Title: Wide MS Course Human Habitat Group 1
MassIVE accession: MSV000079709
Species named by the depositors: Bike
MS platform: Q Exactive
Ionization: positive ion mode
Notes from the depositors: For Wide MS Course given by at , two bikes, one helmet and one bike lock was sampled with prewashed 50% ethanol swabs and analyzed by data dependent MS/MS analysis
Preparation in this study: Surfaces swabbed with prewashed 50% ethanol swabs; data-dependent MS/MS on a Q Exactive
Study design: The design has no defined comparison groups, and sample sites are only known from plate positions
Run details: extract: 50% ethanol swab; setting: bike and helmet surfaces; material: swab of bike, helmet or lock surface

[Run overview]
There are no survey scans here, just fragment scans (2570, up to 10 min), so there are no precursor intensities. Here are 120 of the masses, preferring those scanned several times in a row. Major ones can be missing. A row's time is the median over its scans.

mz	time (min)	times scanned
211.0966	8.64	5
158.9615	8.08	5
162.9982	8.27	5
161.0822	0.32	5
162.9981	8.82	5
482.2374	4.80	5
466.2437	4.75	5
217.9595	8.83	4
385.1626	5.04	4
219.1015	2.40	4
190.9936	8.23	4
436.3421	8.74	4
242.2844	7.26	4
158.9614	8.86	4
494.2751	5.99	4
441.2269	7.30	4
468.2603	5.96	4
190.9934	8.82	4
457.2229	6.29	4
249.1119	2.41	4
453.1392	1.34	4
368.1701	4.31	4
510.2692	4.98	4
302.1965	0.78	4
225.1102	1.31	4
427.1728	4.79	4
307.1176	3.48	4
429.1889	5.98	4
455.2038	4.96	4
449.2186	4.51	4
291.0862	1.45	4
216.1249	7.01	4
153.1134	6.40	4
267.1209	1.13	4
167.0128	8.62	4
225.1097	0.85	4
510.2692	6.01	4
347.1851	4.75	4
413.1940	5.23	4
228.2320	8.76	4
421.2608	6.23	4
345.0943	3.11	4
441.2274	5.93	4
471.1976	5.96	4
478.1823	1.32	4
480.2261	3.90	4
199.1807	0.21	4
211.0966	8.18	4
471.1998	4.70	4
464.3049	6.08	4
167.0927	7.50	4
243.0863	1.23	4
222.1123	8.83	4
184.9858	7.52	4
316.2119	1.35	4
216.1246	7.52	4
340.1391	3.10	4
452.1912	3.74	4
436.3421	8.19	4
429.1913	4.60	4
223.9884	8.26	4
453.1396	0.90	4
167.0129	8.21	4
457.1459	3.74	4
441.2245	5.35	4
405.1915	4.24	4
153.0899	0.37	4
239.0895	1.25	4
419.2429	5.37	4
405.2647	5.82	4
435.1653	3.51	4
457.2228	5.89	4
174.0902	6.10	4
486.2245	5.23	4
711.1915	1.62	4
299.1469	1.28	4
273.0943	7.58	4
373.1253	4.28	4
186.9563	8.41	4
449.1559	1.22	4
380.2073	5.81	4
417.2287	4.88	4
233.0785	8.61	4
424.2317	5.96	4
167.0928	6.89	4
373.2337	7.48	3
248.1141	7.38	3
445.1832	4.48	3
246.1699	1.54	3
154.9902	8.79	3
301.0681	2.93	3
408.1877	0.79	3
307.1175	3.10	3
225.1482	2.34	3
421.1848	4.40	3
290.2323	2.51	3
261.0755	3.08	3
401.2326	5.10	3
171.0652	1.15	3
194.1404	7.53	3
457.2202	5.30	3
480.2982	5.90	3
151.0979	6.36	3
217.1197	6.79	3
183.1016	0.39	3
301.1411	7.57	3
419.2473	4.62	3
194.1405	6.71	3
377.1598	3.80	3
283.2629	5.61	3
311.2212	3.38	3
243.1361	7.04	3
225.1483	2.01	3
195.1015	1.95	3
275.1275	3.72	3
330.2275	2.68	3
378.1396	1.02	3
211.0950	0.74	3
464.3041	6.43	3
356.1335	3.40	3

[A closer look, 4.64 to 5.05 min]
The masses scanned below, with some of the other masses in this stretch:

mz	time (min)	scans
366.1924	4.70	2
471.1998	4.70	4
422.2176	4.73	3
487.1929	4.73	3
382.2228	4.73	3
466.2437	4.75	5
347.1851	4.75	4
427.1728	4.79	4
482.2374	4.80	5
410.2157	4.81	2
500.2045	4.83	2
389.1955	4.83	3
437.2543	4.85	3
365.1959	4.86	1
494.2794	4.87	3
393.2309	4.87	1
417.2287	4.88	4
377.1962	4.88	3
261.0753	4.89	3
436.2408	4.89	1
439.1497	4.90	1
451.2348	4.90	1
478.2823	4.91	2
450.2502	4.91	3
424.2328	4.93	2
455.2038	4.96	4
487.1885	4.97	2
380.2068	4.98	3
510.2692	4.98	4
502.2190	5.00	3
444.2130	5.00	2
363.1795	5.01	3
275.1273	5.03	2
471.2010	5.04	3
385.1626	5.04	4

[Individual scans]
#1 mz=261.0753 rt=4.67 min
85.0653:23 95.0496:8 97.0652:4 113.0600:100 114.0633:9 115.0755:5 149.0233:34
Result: Best ion formula, uncertain: C14H13O5+.
Peak assignments: m/z 95.0496 C6H7O+ | m/z 97.0652 C6H9O+ | m/z 113.0600 C6H9O2+

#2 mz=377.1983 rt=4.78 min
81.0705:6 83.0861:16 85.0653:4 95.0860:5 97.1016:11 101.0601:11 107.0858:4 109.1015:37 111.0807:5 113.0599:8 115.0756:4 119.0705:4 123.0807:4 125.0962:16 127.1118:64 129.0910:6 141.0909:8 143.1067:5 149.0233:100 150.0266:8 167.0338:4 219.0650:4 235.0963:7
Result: Fragments with one fitting formula: 141.0909 C8H13O2+, 129.0910 C7H13O2+, 127.1118 C8H15O+, 113.0599 C6H9O2+, 111.0807 C7H11O+, 109.1015 C8H13+, 101.0601 C5H9O2+, 97.1016 C7H13+, 95.0860 C7H11+, 83.0861 C6H11+, 81.0705 C6H9+. Formula candidates: C20H30N2O3P+ 0.32. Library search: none.

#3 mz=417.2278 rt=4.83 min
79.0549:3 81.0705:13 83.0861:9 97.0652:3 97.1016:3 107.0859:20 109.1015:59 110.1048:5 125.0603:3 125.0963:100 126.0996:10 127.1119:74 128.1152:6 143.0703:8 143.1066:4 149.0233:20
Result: Formula candidates: C24H33O6+ 0.74. If C24H33O6+: assigned product ions: 143.0703 C7H11O3+, 127.1119 C8H15O+, 109.1015 C8H13+, 107.0859 C8H11+, 83.0861 C6H11+, 81.0705 C6H9+. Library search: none.

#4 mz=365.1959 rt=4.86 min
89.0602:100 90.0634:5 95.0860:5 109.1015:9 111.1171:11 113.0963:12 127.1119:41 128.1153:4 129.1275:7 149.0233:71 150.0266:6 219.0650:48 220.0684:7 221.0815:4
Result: Likely formula C20H28O6 ([M+H]+, ion C20H29O6+).
Peak assignments: m/z 89.0602 C4H9O2+ | m/z 95.0860 C7H11+ | m/z 109.1015 C8H13+ | m/z 111.1171 C8H15+ | m/z 113.0963 C7H13O+ | m/z 127.1119 C8H15O+ | m/z 129.1275 C8H17O+ | m/z 219.0650 C12H11O4+

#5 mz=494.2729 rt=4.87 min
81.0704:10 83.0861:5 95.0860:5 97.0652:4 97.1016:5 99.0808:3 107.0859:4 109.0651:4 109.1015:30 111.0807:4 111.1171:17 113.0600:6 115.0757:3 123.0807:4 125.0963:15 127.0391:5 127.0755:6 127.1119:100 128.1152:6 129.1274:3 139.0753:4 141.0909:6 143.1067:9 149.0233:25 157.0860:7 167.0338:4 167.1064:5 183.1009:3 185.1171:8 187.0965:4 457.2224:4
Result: Fragments with one fitting formula: 157.0860 C8H13O3+, 143.1067 C8H15O2+, 141.0909 C8H13O2+, 127.1119 C8H15O+, 127.0755 C7H11O2+, 127.0391 C6H7O3+, 113.0600 C6H9O2+, 111.1171 C8H15+, 109.1015 C8H13+, 97.1016 C7H13+, 83.0861 C6H11+, 81.0704 C6H9+. Formula candidates: C26H40NO8+ 0.21. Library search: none.

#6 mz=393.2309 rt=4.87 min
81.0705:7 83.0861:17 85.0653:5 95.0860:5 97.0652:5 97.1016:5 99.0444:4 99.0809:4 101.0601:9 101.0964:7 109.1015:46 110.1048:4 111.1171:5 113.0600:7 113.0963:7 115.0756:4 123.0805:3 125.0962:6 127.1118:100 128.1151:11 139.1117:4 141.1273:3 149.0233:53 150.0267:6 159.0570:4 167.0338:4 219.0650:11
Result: Fragments with one fitting formula: 127.1118 C8H15O+, 113.0963 C7H13O+, 113.0600 C6H9O2+, 109.1015 C8H13+, 101.0964 C6H13O+, 101.0601 C5H9O2+, 85.0653 C5H9O+, 83.0861 C6H11+, 81.0705 C6H9+. No confident formula. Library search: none.

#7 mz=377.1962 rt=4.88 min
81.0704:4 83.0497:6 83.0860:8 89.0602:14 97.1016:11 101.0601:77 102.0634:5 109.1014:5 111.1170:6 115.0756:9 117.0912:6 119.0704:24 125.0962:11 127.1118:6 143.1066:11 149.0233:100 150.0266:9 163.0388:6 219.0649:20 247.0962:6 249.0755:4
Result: Best ion formula, uncertain: C21H29O6+. The call may need more than this one scan.
Peak assignments: m/z 81.0704 C6H9+ | m/z 83.0497 C5H7O+ | m/z 83.0860 C6H11+ | m/z 97.1016 C7H13+ | m/z 101.0601 C5H9O2+ | m/z 109.1014 C8H13+ | m/z 111.1170 C8H15+ | m/z 115.0756 C6H11O2+ | m/z 117.0912 C6H13O2+ | m/z 119.0704 C5H11O3+ | m/z 127.1118 C8H15O+ | m/z 143.1066 C8H15O2+ | m/z 163.0388 C9H7O3+ | m/z 219.0649 C12H11O4+ | m/z 247.0962 C14H15O4+ | m/z 249.0755 C13H13O5+

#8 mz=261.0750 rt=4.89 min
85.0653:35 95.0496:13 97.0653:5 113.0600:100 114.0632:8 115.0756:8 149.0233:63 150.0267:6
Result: Best ion formula, uncertain: C14H13O5+.
Peak assignments: m/z 95.0496 C6H7O+ | m/z 97.0653 C6H9O+ | m/z 113.0600 C6H9O2+

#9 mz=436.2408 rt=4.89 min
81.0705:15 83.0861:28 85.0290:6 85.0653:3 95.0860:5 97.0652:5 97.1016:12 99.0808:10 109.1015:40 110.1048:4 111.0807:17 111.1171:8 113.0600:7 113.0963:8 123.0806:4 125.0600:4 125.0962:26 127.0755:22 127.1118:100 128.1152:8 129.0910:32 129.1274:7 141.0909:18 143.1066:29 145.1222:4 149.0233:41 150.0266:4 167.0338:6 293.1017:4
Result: Fragments with one fitting formula: 143.1066 C8H15O2+, 141.0909 C8H13O2+, 129.1274 C8H17O+, 129.0910 C7H13O2+, 127.1118 C8H15O+, 127.0755 C7H11O2+, 113.0963 C7H13O+, 113.0600 C6H9O2+, 111.1171 C8H15+, 111.0807 C7H11O+, 109.1015 C8H13+, 99.0808 C6H11O+, 97.1016 C7H13+, 85.0290 C4H5O2+, 83.0861 C6H11+, 81.0705 C6H9+. No confident formula. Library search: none.

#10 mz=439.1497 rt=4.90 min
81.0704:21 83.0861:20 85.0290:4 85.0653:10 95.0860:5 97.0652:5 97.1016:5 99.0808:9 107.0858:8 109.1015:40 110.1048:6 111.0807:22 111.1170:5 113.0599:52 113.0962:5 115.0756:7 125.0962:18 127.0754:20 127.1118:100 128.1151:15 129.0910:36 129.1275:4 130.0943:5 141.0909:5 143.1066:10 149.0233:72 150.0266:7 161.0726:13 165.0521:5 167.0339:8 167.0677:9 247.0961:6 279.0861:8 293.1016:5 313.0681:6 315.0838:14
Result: Fragments with one fitting formula: 143.1066 C8H15O2+, 141.0909 C8H13O2+, 129.0910 C7H13O2+, 127.1118 C8H15O+, 127.0754 C7H11O2+, 115.0756 C6H11O2+, 113.0599 C6H9O2+, 111.1170 C8H15+, 111.0807 C7H11O+, 109.1015 C8H13+, 107.0858 C8H11+, 99.0808 C6H11O+, 97.1016 C7H13+, 95.0860 C7H11+, 85.0653 C5H9O+, 83.0861 C6H11+, 81.0704 C6H9+. No confident formula. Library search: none.

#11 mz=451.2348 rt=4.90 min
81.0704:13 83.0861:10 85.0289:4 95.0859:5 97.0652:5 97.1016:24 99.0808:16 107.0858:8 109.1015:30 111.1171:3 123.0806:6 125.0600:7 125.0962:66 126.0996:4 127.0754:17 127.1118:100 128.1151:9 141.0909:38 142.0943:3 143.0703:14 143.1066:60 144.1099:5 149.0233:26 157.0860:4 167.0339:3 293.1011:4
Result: Fragments with one fitting formula: 143.1066 C8H15O2+, 143.0703 C7H11O3+, 141.0909 C8H13O2+, 127.1118 C8H15O+, 127.0754 C7H11O2+, 125.0600 C7H9O2+, 109.1015 C8H13+, 107.0858 C8H11+, 99.0808 C6H11O+, 97.1016 C7H13+, 97.0652 C6H9O+, 95.0859 C7H11+, 83.0861 C6H11+, 81.0704 C6H9+. Formula candidates: C23H36N2O5P+ 0.13. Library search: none.

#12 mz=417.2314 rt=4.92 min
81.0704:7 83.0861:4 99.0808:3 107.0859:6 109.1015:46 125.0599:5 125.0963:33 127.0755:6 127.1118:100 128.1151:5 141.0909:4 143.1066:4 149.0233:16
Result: Fragments with one fitting formula: 127.1118 C8H15O+, 127.0755 C7H11O2+, 109.1015 C8H13+, 107.0859 C8H11+, 81.0704 C6H9+. Formula candidates: C21H37O6S+ 0.09; C17H37O11+ 0.08. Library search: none.

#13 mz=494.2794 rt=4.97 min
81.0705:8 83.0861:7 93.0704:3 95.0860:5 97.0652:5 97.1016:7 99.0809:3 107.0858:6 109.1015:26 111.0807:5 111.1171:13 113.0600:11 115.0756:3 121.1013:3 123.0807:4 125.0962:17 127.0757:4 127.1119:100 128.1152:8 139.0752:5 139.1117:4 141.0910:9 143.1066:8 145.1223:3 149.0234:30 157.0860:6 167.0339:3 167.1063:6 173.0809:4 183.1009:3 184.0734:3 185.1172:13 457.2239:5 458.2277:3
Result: Fragments with one fitting formula: 157.0860 C8H13O3+, 143.1066 C8H15O2+, 141.0910 C8H13O2+, 127.1119 C8H15O+, 113.0600 C6H9O2+, 111.1171 C8H15+, 109.1015 C8H13+, 107.0858 C8H11+, 97.1016 C7H13+, 97.0652 C6H9O+, 83.0861 C6H11+, 81.0705 C6H9+. No confident formula. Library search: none.

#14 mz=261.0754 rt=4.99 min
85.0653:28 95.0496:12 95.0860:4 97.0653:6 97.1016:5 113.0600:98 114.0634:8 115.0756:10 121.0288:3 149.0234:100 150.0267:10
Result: Best ion formula, uncertain: C14H13O5+.
Peak assignments: m/z 95.0496 C6H7O+ | m/z 97.0653 C6H9O+ | m/z 113.0600 C6H9O2+

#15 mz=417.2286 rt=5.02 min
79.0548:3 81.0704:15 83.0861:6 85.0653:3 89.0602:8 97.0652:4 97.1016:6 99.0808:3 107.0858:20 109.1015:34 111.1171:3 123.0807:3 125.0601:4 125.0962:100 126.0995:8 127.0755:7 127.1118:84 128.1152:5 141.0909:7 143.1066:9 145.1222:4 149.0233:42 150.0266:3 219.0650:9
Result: Fragments with one fitting formula: 143.1066 C8H15O2+, 141.0909 C8H13O2+, 127.1118 C8H15O+, 127.0755 C7H11O2+, 109.1015 C8H13+, 107.0858 C8H11+, 97.1016 C7H13+, 89.0602 C4H9O2+, 83.0861 C6H11+, 81.0704 C6H9+. Formula candidates: C24H33O6+ 0.27. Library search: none.

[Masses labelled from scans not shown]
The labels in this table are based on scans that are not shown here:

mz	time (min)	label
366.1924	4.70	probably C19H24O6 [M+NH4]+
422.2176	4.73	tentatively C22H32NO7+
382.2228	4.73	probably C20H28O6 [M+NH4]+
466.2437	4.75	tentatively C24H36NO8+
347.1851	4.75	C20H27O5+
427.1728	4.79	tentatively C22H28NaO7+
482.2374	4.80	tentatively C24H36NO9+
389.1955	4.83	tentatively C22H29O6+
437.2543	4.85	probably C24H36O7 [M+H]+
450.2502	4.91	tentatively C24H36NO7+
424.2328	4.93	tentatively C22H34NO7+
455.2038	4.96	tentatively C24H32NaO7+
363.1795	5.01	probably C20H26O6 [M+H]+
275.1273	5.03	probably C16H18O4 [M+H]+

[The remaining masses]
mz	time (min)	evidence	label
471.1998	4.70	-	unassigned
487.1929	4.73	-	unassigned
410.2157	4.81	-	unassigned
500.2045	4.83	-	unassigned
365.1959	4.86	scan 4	probably C20H28O6 [M+H]+
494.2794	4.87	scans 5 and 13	unassigned
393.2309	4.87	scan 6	unassigned
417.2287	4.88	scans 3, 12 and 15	unassigned
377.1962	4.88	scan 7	tentatively C21H29O6+
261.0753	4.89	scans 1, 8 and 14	tentatively C14H13O5+
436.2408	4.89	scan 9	unassigned
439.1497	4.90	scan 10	unassigned
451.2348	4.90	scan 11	unassigned
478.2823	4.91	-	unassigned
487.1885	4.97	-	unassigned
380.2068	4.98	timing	probably [M+NH4]+ of the molecule that gives 363.1795 (C20H26O6)
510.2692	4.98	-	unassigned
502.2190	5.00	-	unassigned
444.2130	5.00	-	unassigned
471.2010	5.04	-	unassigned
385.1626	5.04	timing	probably [M+Na]+ of the molecule that gives 363.1795 (C20H26O6)

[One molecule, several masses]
- At 5.01 min, 3 masses probably come from one molecule, C20H26O6: 363.1795 [M+H]+, 385.1626 [M+Na]+ and 380.2068 [M+NH4]+.